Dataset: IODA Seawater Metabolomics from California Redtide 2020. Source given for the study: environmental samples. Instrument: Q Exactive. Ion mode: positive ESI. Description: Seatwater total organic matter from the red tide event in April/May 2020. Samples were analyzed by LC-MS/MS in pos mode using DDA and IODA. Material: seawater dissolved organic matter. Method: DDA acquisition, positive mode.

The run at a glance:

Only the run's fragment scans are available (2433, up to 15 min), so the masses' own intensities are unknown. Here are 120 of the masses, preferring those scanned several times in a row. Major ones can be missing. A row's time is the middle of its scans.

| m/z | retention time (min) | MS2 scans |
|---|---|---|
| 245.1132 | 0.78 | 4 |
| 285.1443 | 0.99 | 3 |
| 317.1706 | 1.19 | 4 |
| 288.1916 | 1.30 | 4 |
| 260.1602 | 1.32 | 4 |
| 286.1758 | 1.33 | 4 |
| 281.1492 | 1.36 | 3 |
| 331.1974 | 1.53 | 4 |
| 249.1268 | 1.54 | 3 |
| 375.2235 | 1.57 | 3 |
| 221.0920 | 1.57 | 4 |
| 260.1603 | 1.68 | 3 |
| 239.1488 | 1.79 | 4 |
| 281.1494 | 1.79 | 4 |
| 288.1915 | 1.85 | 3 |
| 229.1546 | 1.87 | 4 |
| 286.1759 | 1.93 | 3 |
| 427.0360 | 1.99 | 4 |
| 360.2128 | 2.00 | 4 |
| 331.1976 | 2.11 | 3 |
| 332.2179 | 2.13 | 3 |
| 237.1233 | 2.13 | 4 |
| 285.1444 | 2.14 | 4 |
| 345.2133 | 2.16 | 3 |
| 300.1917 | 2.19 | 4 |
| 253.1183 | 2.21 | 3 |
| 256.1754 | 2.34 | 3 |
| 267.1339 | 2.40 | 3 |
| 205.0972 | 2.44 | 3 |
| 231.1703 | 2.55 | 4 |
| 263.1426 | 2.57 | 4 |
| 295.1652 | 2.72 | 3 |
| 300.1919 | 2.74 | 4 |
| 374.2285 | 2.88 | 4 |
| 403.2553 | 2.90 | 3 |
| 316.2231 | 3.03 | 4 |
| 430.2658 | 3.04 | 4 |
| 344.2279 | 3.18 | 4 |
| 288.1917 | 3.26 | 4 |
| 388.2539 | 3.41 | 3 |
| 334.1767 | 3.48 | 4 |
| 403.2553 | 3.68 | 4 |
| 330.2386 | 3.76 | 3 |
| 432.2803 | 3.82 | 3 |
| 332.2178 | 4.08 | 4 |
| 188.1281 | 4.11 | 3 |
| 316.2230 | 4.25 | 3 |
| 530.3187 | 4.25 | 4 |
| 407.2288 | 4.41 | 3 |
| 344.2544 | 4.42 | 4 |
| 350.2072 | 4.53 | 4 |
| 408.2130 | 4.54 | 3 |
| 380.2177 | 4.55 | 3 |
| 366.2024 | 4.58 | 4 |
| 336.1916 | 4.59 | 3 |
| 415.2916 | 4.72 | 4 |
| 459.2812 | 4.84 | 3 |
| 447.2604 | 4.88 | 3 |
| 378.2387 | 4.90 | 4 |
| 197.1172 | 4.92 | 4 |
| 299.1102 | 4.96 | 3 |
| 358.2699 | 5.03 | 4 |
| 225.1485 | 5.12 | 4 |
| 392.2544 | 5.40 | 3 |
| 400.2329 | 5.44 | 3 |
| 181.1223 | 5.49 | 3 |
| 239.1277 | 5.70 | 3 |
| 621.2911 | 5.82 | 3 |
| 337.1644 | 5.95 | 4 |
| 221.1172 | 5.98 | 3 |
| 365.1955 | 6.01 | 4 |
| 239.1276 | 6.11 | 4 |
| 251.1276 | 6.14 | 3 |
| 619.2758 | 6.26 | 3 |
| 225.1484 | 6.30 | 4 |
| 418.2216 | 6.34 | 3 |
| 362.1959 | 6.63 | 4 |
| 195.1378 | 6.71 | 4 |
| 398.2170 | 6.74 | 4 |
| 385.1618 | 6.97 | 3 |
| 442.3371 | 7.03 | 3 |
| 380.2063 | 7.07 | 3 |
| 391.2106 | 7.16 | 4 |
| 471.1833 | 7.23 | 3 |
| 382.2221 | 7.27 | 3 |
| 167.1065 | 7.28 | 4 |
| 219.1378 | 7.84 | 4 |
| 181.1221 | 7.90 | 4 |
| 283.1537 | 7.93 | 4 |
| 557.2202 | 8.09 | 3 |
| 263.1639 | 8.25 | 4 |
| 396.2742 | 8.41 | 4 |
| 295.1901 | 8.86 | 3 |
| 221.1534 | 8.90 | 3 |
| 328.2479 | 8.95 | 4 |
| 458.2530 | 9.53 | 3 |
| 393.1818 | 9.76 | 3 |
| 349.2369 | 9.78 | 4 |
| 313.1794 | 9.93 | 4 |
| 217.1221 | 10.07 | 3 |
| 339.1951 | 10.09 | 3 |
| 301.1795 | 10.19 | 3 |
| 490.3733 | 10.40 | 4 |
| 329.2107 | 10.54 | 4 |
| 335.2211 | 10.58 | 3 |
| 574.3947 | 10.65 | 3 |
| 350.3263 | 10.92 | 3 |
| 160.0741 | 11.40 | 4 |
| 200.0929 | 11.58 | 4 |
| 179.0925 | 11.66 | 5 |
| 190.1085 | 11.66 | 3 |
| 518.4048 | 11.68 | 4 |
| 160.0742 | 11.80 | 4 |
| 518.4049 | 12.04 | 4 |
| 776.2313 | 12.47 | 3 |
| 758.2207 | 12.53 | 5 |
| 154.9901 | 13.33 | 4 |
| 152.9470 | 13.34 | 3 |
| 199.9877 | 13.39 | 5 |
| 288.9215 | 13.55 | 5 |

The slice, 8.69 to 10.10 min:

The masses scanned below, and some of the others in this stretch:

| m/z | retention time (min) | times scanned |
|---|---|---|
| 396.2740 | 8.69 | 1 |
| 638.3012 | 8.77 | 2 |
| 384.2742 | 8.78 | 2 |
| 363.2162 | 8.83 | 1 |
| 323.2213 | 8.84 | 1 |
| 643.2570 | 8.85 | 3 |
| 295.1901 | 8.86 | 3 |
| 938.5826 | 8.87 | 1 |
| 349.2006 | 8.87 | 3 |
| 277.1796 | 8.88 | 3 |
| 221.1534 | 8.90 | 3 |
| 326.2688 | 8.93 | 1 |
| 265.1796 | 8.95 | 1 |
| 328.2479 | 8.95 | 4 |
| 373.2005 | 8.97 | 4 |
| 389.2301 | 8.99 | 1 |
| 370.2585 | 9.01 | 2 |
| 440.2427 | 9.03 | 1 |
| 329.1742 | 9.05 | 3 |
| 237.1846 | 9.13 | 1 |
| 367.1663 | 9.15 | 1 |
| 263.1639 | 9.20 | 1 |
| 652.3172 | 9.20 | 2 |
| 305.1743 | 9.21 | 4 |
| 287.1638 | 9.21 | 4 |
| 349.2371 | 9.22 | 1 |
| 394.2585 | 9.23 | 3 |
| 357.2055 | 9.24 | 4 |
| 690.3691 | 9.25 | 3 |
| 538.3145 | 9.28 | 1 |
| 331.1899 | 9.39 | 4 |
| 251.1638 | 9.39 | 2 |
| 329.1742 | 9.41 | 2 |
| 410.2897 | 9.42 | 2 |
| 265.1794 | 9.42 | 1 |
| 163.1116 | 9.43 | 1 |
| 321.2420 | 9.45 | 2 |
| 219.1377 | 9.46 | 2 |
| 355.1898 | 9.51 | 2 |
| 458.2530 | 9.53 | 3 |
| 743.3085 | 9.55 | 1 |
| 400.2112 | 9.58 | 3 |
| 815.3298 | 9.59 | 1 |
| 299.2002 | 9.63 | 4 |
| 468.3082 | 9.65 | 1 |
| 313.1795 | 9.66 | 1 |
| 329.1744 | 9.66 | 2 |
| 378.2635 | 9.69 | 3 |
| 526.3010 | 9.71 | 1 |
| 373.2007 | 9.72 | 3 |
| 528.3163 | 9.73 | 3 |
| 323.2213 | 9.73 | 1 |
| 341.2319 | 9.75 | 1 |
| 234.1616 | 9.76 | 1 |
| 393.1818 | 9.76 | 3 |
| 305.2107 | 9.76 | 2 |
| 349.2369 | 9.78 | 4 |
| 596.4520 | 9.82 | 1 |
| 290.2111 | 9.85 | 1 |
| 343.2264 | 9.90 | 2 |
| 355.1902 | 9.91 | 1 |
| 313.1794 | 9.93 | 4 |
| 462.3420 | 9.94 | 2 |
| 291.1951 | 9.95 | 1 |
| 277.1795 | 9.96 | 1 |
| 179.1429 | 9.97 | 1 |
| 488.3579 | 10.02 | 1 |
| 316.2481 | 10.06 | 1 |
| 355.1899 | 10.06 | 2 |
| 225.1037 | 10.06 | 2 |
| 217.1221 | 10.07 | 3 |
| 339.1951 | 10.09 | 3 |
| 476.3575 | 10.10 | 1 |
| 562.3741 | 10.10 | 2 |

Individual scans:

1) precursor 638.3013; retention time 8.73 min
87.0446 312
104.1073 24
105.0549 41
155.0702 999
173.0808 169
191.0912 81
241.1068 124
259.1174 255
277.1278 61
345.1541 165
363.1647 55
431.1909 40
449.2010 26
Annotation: Likely CC(O)CC(=O)OC(C)CC(=O)OC(C)CC(=O)OC(C)CC(=O)OC(C)CC(=O)OC(C)CC(=O)OC(C)CC(=O)O (C28H44O15, [M+NH4]+). (p = 0.75).
Peaks: m/z 87.0446 C4H7O2+; m/z 105.0549 C4H9O3+; m/z 155.0702 C8H11O3+; m/z 173.0808 C8H13O4+; m/z 191.0912 C8H15O5+; m/z 241.1068 C12H17O5+; m/z 259.1174 C12H19O6+; m/z 277.1278 C12H21O7+; m/z 345.1541 C16H25O8+; m/z 363.1647 C16H27O9+; m/z 431.1909 C20H31O10+
Possible structures for C28H44O15 [M+NH4]+ (probability): CC(O)CC(=O)OC(C)CC(=O)OC(C)CC(=O)OC(C)CC(=O)OC(C)CC(=O)OC(C)CC(=O)OC(C)CC(=O)O: 75%; something else: 25%

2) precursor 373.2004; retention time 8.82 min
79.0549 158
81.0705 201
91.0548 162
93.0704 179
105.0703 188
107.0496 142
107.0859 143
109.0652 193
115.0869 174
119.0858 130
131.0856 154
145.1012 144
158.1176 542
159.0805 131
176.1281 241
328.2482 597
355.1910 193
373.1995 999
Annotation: Composition C22H29O5+; not identified further. (p = 0.94).
Peaks: m/z 79.0549 C6H7+; m/z 81.0705 C6H9+; m/z 91.0548 C7H7+; m/z 93.0704 C7H9+; m/z 105.0703 C8H9+; m/z 107.0496 C7H7O+; m/z 107.0859 C8H11+; m/z 109.0652 C7H9O+; m/z 119.0858 C9H11+; m/z 131.0856 C10H11+; m/z 145.1012 C11H13+; m/z 159.0805 C11H11O+; m/z 355.1910 C22H27O4+; m/z 373.1995 C22H29O5+ precursor

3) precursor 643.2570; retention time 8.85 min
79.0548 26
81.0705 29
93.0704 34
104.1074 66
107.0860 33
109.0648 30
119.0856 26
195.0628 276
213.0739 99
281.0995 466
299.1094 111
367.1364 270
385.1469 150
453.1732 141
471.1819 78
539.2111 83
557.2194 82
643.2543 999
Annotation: Elutes with scan 1, and together they fit one molecule, C28H44O15, as [M+NH4]+ there and [M+Na]+ here. Tentatively CC(O)CC(=O)OC(C)CC(=O)OC(C)CC(=O)OC(C)CC(=O)OC(C)CC(=O)OC(C)CC(=O)OC(C)CC(=O)O (C28H44O15, [M+Na]+). (p = 0.52). Class: Carboxylic acids and derivatives.
Peaks: m/z 79.0548 C6H7+; m/z 81.0705 C6H9+; m/z 93.0704 C7H9+; m/z 107.0860 C8H11+; m/z 109.0648 C7H9O+; m/z 119.0856 C9H11+; m/z 195.0628 C8H12NaO4+; m/z 213.0739 C8H14NaO5+; m/z 281.0995 C12H18NaO6+; m/z 299.1094 C12H20NaO7+; m/z 367.1364 C16H24NaO8+; m/z 385.1469 C16H26NaO9+; m/z 453.1732 C20H30NaO10+; m/z 557.2194 C24H38NaO13+; m/z 643.2543 C28H44NaO15+ precursor
Possible structures for C28H44O15 [M+Na]+ (probability): CC(O)CC(=O)OC(C)CC(=O)OC(C)CC(=O)OC(C)CC(=O)OC(C)CC(=O)OC(C)CC(=O)OC(C)CC(=O)O: 52%; something else: 48%

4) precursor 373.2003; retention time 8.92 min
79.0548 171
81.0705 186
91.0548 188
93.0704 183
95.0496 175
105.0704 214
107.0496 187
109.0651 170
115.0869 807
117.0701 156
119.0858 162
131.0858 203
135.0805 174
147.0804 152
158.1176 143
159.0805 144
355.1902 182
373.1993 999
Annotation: C22H29O5+; most likely C22H28O5 as [M+H]+. No structure assigned. (p = 0.74).
Peaks: m/z 79.0548 C6H7+; m/z 81.0705 C6H9+; m/z 91.0548 C7H7+; m/z 93.0704 C7H9+; m/z 95.0496 C6H7O+; m/z 105.0704 C8H9+; m/z 107.0496 C7H7O+; m/z 109.0651 C7H9O+; m/z 117.0701 C9H9+; m/z 119.0858 C9H11+; m/z 131.0858 C10H11+; m/z 135.0805 C9H11O+; m/z 147.0804 C10H11O+; m/z 159.0805 C11H11O+; m/z 355.1902 C22H27O4+; m/z 373.1993 C22H29O5+ precursor

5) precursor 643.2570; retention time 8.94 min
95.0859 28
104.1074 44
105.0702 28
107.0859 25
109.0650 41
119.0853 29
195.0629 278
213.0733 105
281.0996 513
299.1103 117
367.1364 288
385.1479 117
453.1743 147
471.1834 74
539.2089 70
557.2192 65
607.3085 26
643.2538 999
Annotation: This mass peaks at the same time as that of scan 1, and together they fit one molecule, C28H44O15, as [M+NH4]+ there and [M+Na]+ here. Without that clue: Low-mass fragments fit 119.0853 C9H11+, 109.0650 C7H9O+, 105.0702 C8H9+, 104.1074 C5H14NO+, 95.0859 C7H11+. Formula candidates: C28H44NaO15+, score 0.23. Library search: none.

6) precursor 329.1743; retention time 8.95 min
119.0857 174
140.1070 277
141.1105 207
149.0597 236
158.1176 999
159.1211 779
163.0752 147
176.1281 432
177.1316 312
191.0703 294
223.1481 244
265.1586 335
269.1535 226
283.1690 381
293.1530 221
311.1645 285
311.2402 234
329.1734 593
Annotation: Composition C20H25O4+; not identified further. A better scan would help confirm this.

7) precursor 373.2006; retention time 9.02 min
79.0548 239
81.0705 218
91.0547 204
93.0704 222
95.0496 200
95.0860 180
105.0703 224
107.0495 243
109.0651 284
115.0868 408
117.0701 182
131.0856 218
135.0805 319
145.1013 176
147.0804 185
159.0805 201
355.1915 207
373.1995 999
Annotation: Composition C22H29O5+; not identified further. (p = 0.99).
Peaks: m/z 79.0548 C6H7+; m/z 81.0705 C6H9+; m/z 91.0547 C7H7+; m/z 93.0704 C7H9+; m/z 95.0496 C6H7O+; m/z 95.0860 C7H11+; m/z 105.0703 C8H9+; m/z 107.0495 C7H7O+; m/z 109.0651 C7H9O+; m/z 117.0701 C9H9+; m/z 131.0856 C10H11+; m/z 135.0805 C9H11O+; m/z 145.1013 C11H13+; m/z 147.0804 C10H11O+; m/z 159.0805 C11H11O+; m/z 355.1915 C22H27O4+; m/z 373.1995 C22H29O5+ precursor
Possible structures for C22H28O5 [M+H]+ (probability): CC1=CC=CC(=O)OC(C=O)CC(C)=CC2CCCC(CC=CC(=O)C1)O2: 6%; something else: 94%

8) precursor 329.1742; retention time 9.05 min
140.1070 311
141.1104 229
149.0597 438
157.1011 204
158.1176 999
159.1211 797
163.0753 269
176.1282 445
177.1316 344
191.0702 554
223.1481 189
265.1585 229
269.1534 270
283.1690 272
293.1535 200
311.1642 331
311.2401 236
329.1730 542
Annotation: Mass differences fit H2O to 311.1642, CH2O2 to 283.1690, C2H4O2 to 269.1534, CH2O2 + H2O to 265.1585. Low-mass fragments fit 158.1176 C8H16NO2+, 157.1011 C12H13+, 140.1070 C8H14NO+. No formula scored well. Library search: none.

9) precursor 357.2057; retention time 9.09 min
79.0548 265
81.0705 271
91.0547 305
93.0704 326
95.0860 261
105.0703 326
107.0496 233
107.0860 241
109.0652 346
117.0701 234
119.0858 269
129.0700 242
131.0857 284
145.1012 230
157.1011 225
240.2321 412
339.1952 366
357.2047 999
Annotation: Composition C22H29O4+; not identified further. (p = 0.97).
Peaks: m/z 79.0548 C6H7+; m/z 81.0705 C6H9+; m/z 91.0547 C7H7+; m/z 93.0704 C7H9+; m/z 95.0860 C7H11+; m/z 105.0703 C8H9+; m/z 107.0496 C7H7O+; m/z 107.0860 C8H11+; m/z 109.0652 C7H9O+; m/z 117.0701 C9H9+; m/z 119.0858 C9H11+; m/z 129.0700 C10H9+; m/z 131.0857 C10H11+; m/z 145.1012 C11H13+; m/z 157.1011 C12H13+; m/z 339.1952 C22H27O3+; m/z 357.2047 C22H29O4+ precursor

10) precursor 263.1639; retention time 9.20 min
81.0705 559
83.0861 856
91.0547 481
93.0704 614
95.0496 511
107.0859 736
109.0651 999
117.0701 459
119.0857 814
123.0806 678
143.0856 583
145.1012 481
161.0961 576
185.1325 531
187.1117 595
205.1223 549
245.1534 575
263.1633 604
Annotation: Composition C16H23O3+; not identified further. (p = 1.00).
Peaks: m/z 81.0705 C6H9+; m/z 83.0861 C6H11+; m/z 91.0547 C7H7+; m/z 93.0704 C7H9+; m/z 95.0496 C6H7O+; m/z 107.0859 C8H11+; m/z 109.0651 C7H9O+; m/z 117.0701 C9H9+; m/z 119.0857 C9H11+; m/z 123.0806 C8H11O+; m/z 143.0856 C11H11+; m/z 145.1012 C11H13+; m/z 161.0961 C11H13O+; m/z 185.1325 C14H17+; m/z 187.1117 C13H15O+; m/z 205.1223 C13H17O2+; m/z 245.1534 C16H21O2+; m/z 263.1633 C16H23O3+ precursor

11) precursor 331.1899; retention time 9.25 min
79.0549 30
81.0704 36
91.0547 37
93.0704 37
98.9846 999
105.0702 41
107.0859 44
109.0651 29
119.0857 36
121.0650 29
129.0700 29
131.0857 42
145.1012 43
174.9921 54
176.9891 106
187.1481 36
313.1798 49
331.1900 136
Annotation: Composition C20H27O4+; not identified further. Much of the strong signal is not assigned to this ion.

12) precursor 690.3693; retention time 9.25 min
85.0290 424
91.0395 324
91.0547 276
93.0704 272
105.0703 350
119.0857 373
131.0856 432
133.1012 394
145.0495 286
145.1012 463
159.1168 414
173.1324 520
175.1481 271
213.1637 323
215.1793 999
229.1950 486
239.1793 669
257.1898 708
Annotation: Tentative composition C33H56NO14+.
Peaks: m/z 85.0290 C4H5O2+; m/z 91.0395 C3H7O3+; m/z 91.0547 C7H7+; m/z 93.0704 C7H9+; m/z 105.0703 C8H9+; m/z 119.0857 C9H11+; m/z 131.0856 C10H11+; m/z 133.1012 C10H13+; m/z 145.0495 C6H9O4+; m/z 145.1012 C11H13+; m/z 159.1168 C12H15+; m/z 173.1324 C13H17+; m/z 175.1481 C13H19+; m/z 213.1637 C16H21+; m/z 215.1793 C16H23+; m/z 229.1950 C17H25+; m/z 239.1793 C18H23+; m/z 257.1898 C18H25O+

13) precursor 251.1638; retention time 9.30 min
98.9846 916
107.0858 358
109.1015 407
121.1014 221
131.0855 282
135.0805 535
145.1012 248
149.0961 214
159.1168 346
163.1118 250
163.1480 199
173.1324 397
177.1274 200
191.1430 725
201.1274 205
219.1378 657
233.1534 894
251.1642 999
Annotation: C15H23O3+; most likely C15H22O3 as [M+H]+. No structure assigned. (p = 0.88).
Peaks: m/z 107.0858 C8H11+; m/z 109.1015 C8H13+; m/z 121.1014 C9H13+; m/z 131.0855 C10H11+; m/z 135.0805 C9H11O+; m/z 145.1012 C11H13+; m/z 149.0961 C10H13O+; m/z 159.1168 C12H15+; m/z 163.1118 C11H15O+; m/z 163.1480 C12H19+; m/z 173.1324 C13H17+; m/z 177.1274 C12H17O+; m/z 191.1430 C13H19O+; m/z 201.1274 C14H17O+; m/z 219.1378 C14H19O2+; m/z 233.1534 C15H21O2+; m/z 251.1642 C15H23O3+ precursor

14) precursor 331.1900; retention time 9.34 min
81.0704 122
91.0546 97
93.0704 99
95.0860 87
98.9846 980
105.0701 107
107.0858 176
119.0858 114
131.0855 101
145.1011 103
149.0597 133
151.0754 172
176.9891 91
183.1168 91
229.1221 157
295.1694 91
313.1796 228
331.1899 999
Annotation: Composition C20H27O4+; not identified further. (p = 0.99).
Peaks: m/z 81.0704 C6H9+; m/z 91.0546 C7H7+; m/z 93.0704 C7H9+; m/z 95.0860 C7H11+; m/z 105.0701 C8H9+; m/z 107.0858 C8H11+; m/z 119.0858 C9H11+; m/z 131.0855 C10H11+; m/z 145.1011 C11H13+; m/z 149.0597 C9H9O2+; m/z 151.0754 C9H11O2+; m/z 183.1168 C14H15+; m/z 229.1221 C15H17O2+; m/z 295.1694 C20H23O2+; m/z 313.1796 C20H25O3+; m/z 331.1899 C20H27O4+ precursor

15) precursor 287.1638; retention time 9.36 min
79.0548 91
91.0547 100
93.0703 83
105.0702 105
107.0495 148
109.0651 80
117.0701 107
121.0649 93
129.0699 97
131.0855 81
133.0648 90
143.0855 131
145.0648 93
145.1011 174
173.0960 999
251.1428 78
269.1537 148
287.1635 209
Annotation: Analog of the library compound (CCCCC=CC=CC1=C(C=CCCCCC(=O)O)CCC1=O); mass difference -30.0470, -C2H6. So [M+H]+ of C18H22O3. Treat the relationship as a lead only.
Peaks: m/z 79.0548 C6H7+; m/z 91.0547 C7H7+; m/z 93.0703 C7H9+; m/z 105.0702 C8H9+; m/z 107.0495 C7H7O+; m/z 117.0701 C9H9+; m/z 121.0649 C8H9O+; m/z 129.0699 C10H9+; m/z 131.0855 C10H11+; m/z 133.0648 C9H9O+; m/z 143.0855 C11H11+; m/z 145.0648 C10H9O+; m/z 145.1011 C11H13+; m/z 173.0960 C12H13O+; m/z 251.1428 C18H19O+; m/z 269.1537 C18H21O2+; m/z 287.1635 C18H23O3+ precursor

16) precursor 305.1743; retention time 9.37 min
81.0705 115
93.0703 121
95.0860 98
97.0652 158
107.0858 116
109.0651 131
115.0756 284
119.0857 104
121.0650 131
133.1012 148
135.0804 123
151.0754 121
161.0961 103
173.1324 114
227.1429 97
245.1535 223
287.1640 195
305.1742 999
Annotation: Composition C18H25O4+; not identified further. (p = 1.00).
Peaks: m/z 81.0705 C6H9+; m/z 93.0703 C7H9+; m/z 95.0860 C7H11+; m/z 97.0652 C6H9O+; m/z 107.0858 C8H11+; m/z 109.0651 C7H9O+; m/z 115.0756 C6H11O2+; m/z 119.0857 C9H11+; m/z 121.0650 C8H9O+; m/z 133.1012 C10H13+; m/z 135.0804 C9H11O+; m/z 151.0754 C9H11O2+; m/z 161.0961 C11H13O+; m/z 173.1324 C13H17+; m/z 227.1429 C16H19O+; m/z 245.1535 C16H21O2+; m/z 287.1640 C18H23O3+; m/z 305.1742 C18H25O4+ precursor

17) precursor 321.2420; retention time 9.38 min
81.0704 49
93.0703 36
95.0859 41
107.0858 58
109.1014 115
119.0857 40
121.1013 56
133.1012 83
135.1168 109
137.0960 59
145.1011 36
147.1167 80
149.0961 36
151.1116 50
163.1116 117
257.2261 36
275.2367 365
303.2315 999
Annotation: C20H33O3+; most likely C20H32O3 as [M+H]+. No structure assigned. (p = 0.90).
Peaks: m/z 81.0704 C6H9+; m/z 95.0859 C7H11+; m/z 107.0858 C8H11+; m/z 109.1014 C8H13+; m/z 121.1013 C9H13+; m/z 133.1012 C10H13+; m/z 135.1168 C10H15+; m/z 137.0960 C9H13O+; m/z 147.1167 C11H15+; m/z 151.1116 C10H15O+; m/z 163.1116 C11H15O+; m/z 275.2367 C19H31O+; m/z 303.2315 C20H31O2+
Possible structures for C20H32O3 [M+H]+ (probability): 12,15-Epoxy-13,14-dimethyloctadeca-12,14,16-trienoic acid, CC=Cc1oc(CCCCCCCCCCC(=O)O)c(C)c1C: 37%; 6-Oxocativic acid, CC1=CC(=O)C2C(C)(C)CCCC2(C)C1CCC(C)CC(=O)O: 6%; something else: 57%

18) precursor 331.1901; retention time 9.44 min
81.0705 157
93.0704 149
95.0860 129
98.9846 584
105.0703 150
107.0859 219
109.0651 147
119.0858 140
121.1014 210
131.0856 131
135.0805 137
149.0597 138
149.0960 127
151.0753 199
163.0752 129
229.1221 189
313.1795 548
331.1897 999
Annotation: Composition C20H27O4+; not identified further. (p = 0.99).
Peaks: m/z 81.0705 C6H9+; m/z 93.0704 C7H9+; m/z 95.0860 C7H11+; m/z 105.0703 C8H9+; m/z 107.0859 C8H11+; m/z 109.0651 C7H9O+; m/z 119.0858 C9H11+; m/z 121.1014 C9H13+; m/z 131.0856 C10H11+; m/z 135.0805 C9H11O+; m/z 149.0597 C9H9O2+; m/z 149.0960 C10H13O+; m/z 151.0753 C9H11O2+; m/z 163.0752 C10H11O2+; m/z 229.1221 C15H17O2+; m/z 313.1795 C20H25O3+; m/z 331.1897 C20H27O4+ precursor

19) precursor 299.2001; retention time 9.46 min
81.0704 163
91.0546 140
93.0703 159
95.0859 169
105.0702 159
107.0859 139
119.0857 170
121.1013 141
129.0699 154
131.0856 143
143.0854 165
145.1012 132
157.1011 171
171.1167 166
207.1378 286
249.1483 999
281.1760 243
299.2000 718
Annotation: Composition C20H27O2+; not identified further. (p = 1.00).
Peaks: m/z 81.0704 C6H9+; m/z 91.0546 C7H7+; m/z 93.0703 C7H9+; m/z 95.0859 C7H11+; m/z 105.0702 C8H9+; m/z 107.0859 C8H11+; m/z 119.0857 C9H11+; m/z 121.1013 C9H13+; m/z 129.0699 C10H9+; m/z 131.0856 C10H11+; m/z 143.0854 C11H11+; m/z 145.1012 C11H13+; m/z 157.1011 C12H13+; m/z 171.1167 C13H15+; m/z 207.1378 C13H19O2+; m/z 299.2000 C20H27O2+ precursor

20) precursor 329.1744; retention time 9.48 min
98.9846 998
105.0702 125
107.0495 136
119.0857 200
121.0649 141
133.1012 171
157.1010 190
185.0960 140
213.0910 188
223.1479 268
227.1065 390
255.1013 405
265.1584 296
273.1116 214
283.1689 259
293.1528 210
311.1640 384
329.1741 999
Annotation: Composition C20H25O4+; not identified further. (p = 1.00).
Peaks: m/z 105.0702 C8H9+; m/z 107.0495 C7H7O+; m/z 119.0857 C9H11+; m/z 121.0649 C8H9O+; m/z 133.1012 C10H13+; m/z 157.1010 C12H13+; m/z 185.0960 C13H13O+; m/z 213.0910 C14H13O2+; m/z 223.1479 C17H19+; m/z 227.1065 C15H15O2+; m/z 255.1013 C16H15O3+; m/z 265.1584 C19H21O+; m/z 273.1116 C16H17O4+; m/z 283.1689 C19H23O2+; m/z 293.1528 C20H21O2+; m/z 311.1640 C20H23O3+; m/z 329.1741 C20H25O4+ precursor

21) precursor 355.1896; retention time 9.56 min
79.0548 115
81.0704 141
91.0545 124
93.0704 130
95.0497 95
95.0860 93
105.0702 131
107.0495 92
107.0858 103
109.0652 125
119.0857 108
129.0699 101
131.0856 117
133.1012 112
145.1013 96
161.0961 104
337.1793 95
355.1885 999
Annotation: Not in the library, but it fragments like Canrenoic acid (CC12CCC(=O)C=C1C=CC1C2CCC2(C)C1CCC2(O)CCC(=O)O) offset by -4.0313 = -H4. Likely C22H26O4, observed as [M+H]+. Probably four fewer hydrogens (two more double bonds or rings); the site is not known. Treat the relationship as a lead only.
Peaks: m/z 79.0548 C6H7+; m/z 81.0704 C6H9+; m/z 91.0545 C7H7+; m/z 93.0704 C7H9+; m/z 95.0497 C6H7O+; m/z 95.0860 C7H11+; m/z 105.0702 C8H9+; m/z 107.0495 C7H7O+; m/z 107.0858 C8H11+; m/z 109.0652 C7H9O+; m/z 119.0857 C9H11+; m/z 129.0699 C10H9+; m/z 131.0856 C10H11+; m/z 133.1012 C10H13+; m/z 145.1013 C11H13+; m/z 161.0961 C11H13O+; m/z 355.1885 C22H27O4+ precursor

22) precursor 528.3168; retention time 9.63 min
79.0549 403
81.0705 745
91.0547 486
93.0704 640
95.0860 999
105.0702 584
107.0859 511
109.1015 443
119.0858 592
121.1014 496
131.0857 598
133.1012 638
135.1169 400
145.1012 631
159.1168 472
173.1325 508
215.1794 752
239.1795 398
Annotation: Tentative composition C27H46NO9+. (p = 0.60).
Peaks: m/z 79.0549 C6H7+; m/z 81.0705 C6H9+; m/z 91.0547 C7H7+; m/z 93.0704 C7H9+; m/z 95.0860 C7H11+; m/z 105.0702 C8H9+; m/z 107.0859 C8H11+; m/z 109.1015 C8H13+; m/z 119.0858 C9H11+; m/z 121.1014 C9H13+; m/z 131.0857 C10H11+; m/z 133.1012 C10H13+; m/z 135.1169 C10H15+; m/z 145.1012 C11H13+; m/z 159.1168 C12H15+; m/z 173.1325 C13H17+; m/z 215.1794 C16H23+; m/z 239.1795 C18H23+

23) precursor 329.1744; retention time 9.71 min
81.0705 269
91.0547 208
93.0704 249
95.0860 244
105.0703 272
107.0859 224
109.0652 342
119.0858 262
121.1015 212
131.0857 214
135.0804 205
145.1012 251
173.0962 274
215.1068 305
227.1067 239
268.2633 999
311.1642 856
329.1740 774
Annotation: C20H25O4+; most likely C20H24O4 as [M+H]+. No structure assigned. (p = 0.74).
Peaks: m/z 81.0705 C6H9+; m/z 91.0547 C7H7+; m/z 93.0704 C7H9+; m/z 95.0860 C7H11+; m/z 105.0703 C8H9+; m/z 107.0859 C8H11+; m/z 109.0652 C7H9O+; m/z 119.0858 C9H11+; m/z 121.1015 C9H13+; m/z 131.0857 C10H11+; m/z 135.0804 C9H11O+; m/z 145.1012 C11H13+; m/z 173.0962 C12H13O+; m/z 215.1068 C14H15O2+; m/z 227.1067 C15H15O2+; m/z 311.1642 C20H23O3+; m/z 329.1740 C20H25O4+ precursor
Possible structures for C20H24O4 [M+H]+ (probability): Crocetin, CC(C=CC=C(C)C(=O)O)=CC=CC=C(C)C=CC=C(C)C(=O)O: 24%; something else: 76%

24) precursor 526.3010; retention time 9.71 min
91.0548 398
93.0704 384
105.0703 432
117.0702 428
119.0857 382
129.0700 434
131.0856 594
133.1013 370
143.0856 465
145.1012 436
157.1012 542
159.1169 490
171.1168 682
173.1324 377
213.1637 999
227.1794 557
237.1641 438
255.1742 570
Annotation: C27H44NO9+; most likely C27H40O9 as [M+NH4]+. No structure assigned. (p = 0.79).
Peaks: m/z 91.0548 C7H7+; m/z 93.0704 C7H9+; m/z 105.0703 C8H9+; m/z 117.0702 C9H9+; m/z 119.0857 C9H11+; m/z 129.0700 C10H9+; m/z 131.0856 C10H11+; m/z 133.1013 C10H13+; m/z 143.0856 C11H11+; m/z 145.1012 C11H13+; m/z 157.1012 C12H13+; m/z 159.1169 C12H15+; m/z 171.1168 C13H15+; m/z 173.1324 C13H17+; m/z 213.1637 C16H21+; m/z 227.1794 C17H23+; m/z 237.1641 C18H21+; m/z 255.1742 C18H23O+

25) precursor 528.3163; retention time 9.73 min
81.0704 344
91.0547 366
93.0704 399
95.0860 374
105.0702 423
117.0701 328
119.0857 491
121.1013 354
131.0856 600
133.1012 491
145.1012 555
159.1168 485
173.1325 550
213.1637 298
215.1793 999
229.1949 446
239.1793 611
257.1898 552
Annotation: Tentative composition C27H46NO9+. (p = 0.60).
Peaks: m/z 81.0704 C6H9+; m/z 91.0547 C7H7+; m/z 93.0704 C7H9+; m/z 95.0860 C7H11+; m/z 105.0702 C8H9+; m/z 117.0701 C9H9+; m/z 119.0857 C9H11+; m/z 121.1013 C9H13+; m/z 131.0856 C10H11+; m/z 133.1012 C10H13+; m/z 145.1012 C11H13+; m/z 159.1168 C12H15+; m/z 173.1325 C13H17+; m/z 213.1637 C16H21+; m/z 215.1793 C16H23+; m/z 229.1949 C17H25+; m/z 239.1793 C18H23+; m/z 257.1898 C18H25O+

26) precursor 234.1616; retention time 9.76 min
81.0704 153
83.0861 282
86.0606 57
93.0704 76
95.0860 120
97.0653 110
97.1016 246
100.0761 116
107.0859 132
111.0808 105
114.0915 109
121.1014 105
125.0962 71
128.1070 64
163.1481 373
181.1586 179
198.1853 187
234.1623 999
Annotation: Tentative composition C12H25ClNO+. (p = 0.79).
Peaks: m/z 81.0704 C6H9+; m/z 83.0861 C6H11+; m/z 86.0606 C4H8NO+; m/z 93.0704 C7H9+; m/z 95.0860 C7H11+; m/z 97.0653 C6H9O+; m/z 97.1016 C7H13+; m/z 100.0761 C5H10NO+; m/z 107.0859 C8H11+; m/z 111.0808 C7H11O+; m/z 114.0915 C6H12NO+; m/z 121.1014 C9H13+; m/z 125.0962 C8H13O+; m/z 128.1070 C7H14NO+; m/z 198.1853 C12H24NO+; m/z 234.1623 C12H25ClNO+ precursor

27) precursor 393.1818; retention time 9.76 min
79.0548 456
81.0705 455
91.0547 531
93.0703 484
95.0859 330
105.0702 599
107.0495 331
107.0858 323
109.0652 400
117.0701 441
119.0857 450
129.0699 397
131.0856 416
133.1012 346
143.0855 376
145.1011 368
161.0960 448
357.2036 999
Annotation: Low-mass fragments fit 145.1011 C11H13+, 143.0855 C11H11+, 133.1012 C10H13+, 131.0856 C10H11+, 129.0699 C10H9+, 119.0857 C9H11+, 117.0701 C9H9+, 109.0652 C7H9O+, 107.0858 C8H11+, 107.0495 C7H7O+, 105.0702 C8H9+, 95.0859 C7H11+, 93.0703 C7H9+, 91.0547 C7H7+, 81.0705 C6H9+, 79.0548 C6H7+. No formula scored well. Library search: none.

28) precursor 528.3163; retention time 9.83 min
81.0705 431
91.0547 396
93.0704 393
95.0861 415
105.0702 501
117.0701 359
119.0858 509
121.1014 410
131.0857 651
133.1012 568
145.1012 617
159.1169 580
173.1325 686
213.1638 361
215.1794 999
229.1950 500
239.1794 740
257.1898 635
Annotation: Tentative composition C27H46NO9+. (p = 0.60).
Peaks: m/z 81.0705 C6H9+; m/z 91.0547 C7H7+; m/z 93.0704 C7H9+; m/z 95.0861 C7H11+; m/z 105.0702 C8H9+; m/z 117.0701 C9H9+; m/z 119.0858 C9H11+; m/z 121.1014 C9H13+; m/z 131.0857 C10H11+; m/z 133.1012 C10H13+; m/z 145.1012 C11H13+; m/z 159.1169 C12H15+; m/z 173.1325 C13H17+; m/z 213.1638 C16H21+; m/z 215.1794 C16H23+; m/z 229.1950 C17H25+; m/z 239.1794 C18H23+; m/z 257.1898 C18H25O+

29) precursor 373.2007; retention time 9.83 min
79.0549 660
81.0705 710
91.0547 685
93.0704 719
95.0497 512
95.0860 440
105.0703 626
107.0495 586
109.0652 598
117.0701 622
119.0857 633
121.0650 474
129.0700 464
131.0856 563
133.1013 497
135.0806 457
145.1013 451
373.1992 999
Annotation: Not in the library, but it fragments like Canrenoic acid (CC12CCC(=O)C=C1C=CC1C2CCC2(C)C1CCC2(O)CCC(=O)O) offset by +13.9793 = +O -H2. Formula C22H28O5, [M+H]+. Likely change: CH2 oxidized to a carbonyl. The scaffold is a hypothesis.
Peaks: m/z 79.0549 C6H7+; m/z 81.0705 C6H9+; m/z 91.0547 C7H7+; m/z 93.0704 C7H9+; m/z 95.0497 C6H7O+; m/z 95.0860 C7H11+; m/z 105.0703 C8H9+; m/z 107.0495 C7H7O+; m/z 109.0652 C7H9O+; m/z 117.0701 C9H9+; m/z 119.0857 C9H11+; m/z 121.0650 C8H9O+; m/z 129.0700 C10H9+; m/z 131.0856 C10H11+; m/z 133.1013 C10H13+; m/z 135.0806 C9H11O+; m/z 145.1013 C11H13+; m/z 373.1992 C22H29O5+ precursor

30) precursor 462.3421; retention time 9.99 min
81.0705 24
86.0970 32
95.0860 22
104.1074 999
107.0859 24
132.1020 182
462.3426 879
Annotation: [M+H]+ of C24H47NO7; a weak lead is LDGCC 14:0, CCCCCCCCCCCCCC(=O)OCC(O)COC(OCC[N+](C)(C)C)C(=O)[O-] or something close to it. (p = 0.62).
Peaks: m/z 104.1074 C5H14NO+; m/z 132.1020 C6H14NO2+; m/z 462.3426 C24H48NO7+ precursor

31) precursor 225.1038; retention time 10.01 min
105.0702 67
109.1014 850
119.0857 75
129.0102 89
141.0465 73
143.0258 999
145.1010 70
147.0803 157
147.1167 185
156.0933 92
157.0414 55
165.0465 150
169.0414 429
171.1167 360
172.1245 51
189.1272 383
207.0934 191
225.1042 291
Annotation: C13H18ClO+; most likely C13H17ClO as [M+H]+. No structure assigned. (p = 0.79).
Peaks: m/z 105.0702 C8H9+; m/z 109.1014 C8H13+; m/z 119.0857 C9H11+; m/z 129.0102 C6H6ClO+; m/z 141.0465 C8H10Cl+; m/z 143.0258 C7H8ClO+; m/z 145.1010 C11H13+; m/z 147.0803 C10H11O+; m/z 147.1167 C11H15+; m/z 157.0414 C8H10ClO+; m/z 165.0465 C10H10Cl+; m/z 169.0414 C9H10ClO+; m/z 171.1167 C13H15+; m/z 189.1272 C13H17O+; m/z 207.0934 C13H16Cl+; m/z 225.1042 C13H18ClO+ precursor

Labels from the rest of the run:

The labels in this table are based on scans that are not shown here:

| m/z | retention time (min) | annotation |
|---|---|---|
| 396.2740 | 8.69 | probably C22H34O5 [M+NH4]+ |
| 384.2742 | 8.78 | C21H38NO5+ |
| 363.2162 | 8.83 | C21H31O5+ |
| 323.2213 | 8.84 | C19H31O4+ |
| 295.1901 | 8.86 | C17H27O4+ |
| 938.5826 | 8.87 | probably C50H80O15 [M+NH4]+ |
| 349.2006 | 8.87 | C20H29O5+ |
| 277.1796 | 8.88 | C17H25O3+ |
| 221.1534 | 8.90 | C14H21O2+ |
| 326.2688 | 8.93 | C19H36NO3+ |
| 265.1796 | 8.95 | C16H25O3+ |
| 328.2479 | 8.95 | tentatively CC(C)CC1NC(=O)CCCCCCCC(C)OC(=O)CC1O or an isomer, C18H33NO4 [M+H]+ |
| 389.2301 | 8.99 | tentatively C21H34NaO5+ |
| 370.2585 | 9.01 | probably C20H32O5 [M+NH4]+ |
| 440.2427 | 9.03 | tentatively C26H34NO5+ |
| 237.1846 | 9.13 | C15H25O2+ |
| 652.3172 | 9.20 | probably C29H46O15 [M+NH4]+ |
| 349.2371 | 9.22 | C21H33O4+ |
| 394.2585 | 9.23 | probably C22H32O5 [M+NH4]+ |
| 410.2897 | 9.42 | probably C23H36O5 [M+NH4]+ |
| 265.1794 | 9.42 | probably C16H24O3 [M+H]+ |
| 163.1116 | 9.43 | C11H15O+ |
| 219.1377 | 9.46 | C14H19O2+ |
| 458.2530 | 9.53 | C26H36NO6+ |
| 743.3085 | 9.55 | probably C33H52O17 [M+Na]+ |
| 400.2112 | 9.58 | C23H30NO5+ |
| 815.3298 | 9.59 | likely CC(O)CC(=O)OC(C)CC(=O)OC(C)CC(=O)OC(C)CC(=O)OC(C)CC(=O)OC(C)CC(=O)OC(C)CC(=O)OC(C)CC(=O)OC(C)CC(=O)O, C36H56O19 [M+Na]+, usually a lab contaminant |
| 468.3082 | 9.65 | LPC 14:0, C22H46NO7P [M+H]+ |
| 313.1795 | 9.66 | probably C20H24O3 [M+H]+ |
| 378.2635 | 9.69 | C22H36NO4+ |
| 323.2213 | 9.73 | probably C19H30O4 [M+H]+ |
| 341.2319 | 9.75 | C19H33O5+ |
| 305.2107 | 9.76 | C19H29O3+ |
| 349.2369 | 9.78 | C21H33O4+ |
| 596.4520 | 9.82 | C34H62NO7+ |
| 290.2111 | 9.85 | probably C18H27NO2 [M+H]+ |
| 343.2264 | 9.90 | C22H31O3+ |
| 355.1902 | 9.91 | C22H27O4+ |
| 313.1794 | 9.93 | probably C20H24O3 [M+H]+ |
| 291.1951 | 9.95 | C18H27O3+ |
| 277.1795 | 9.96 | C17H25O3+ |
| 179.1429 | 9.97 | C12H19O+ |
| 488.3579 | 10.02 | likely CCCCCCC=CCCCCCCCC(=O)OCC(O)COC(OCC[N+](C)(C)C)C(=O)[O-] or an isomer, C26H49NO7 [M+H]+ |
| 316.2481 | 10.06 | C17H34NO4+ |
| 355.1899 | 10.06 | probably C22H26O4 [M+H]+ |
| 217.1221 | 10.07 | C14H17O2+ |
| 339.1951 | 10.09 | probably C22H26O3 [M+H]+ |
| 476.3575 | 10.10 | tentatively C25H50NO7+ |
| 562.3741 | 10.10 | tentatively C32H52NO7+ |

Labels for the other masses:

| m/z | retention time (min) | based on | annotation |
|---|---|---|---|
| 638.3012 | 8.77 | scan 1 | likely CC(O)CC(=O)OC(C)CC(=O)OC(C)CC(=O)OC(C)CC(=O)OC(C)CC(=O)OC(C)CC(=O)OC(C)CC(=O)O, C28H44O15 [M+NH4]+, usually a lab contaminant |
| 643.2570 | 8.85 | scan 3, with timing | probably [M+Na]+ of the molecule that gives 638.3012 (C28H44O15), usually a lab contaminant |
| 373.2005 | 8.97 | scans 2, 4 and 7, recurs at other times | probably C22H28O5 [M+H]+ (perhaps background, or a peak's tail) |
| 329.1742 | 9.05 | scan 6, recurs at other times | probably C20H25O4+ (perhaps background, or a peak's tail) |
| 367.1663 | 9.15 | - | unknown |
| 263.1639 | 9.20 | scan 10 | C16H23O3+ |
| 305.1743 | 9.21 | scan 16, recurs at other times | C18H25O4+ (perhaps background, or a peak's tail) |
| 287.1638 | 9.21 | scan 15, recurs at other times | probably C18H22O3 [M+H]+ (perhaps background, or a peak's tail) |
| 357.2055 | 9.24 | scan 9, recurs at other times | C22H29O4+ (perhaps background, or a peak's tail) |
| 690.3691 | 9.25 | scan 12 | tentatively C33H56NO14+ |
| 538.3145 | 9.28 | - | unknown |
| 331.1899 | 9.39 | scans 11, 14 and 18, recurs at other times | probably C20H27O4+ (the spectrum may be mixed) (perhaps background, or a peak's tail) |
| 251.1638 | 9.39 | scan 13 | probably C15H22O3 [M+H]+ |
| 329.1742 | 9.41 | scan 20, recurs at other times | C20H25O4+ (perhaps background, or a peak's tail) |
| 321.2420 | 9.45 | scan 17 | probably C20H32O3 [M+H]+ |
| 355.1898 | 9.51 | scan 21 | probably C22H26O4 [M+H]+ |
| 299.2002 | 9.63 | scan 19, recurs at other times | C20H27O2+ (perhaps background, or a peak's tail) |
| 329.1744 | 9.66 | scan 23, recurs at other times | probably C20H24O4 [M+H]+ (perhaps background, or a peak's tail) |
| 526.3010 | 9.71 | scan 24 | probably C27H40O9 [M+NH4]+ |
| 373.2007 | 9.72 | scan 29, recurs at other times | probably C22H28O5 [M+H]+ (perhaps background, or a peak's tail) |
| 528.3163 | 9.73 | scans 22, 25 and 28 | tentatively C27H46NO9+ |
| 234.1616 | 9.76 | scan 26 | tentatively C12H25ClNO+ |
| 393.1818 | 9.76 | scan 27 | unknown |
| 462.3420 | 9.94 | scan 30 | tentatively LDGCC 14:0 or an isomer, C24H47NO7 [M+H]+ |
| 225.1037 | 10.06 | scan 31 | probably C13H17ClO [M+H]+ |

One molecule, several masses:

- At 8.77 min, 2 masses probably come from one molecule, likely CC(O)CC(=O)OC(C)CC(=O)OC(C)CC(=O)OC(C)CC(=O)OC(C)CC(=O)OC(C)CC(=O)OC(C)CC(=O)O (C28H44O15), usually a lab contaminant: 638.3012 [M+NH4]+ and 643.2570 [M+Na]+.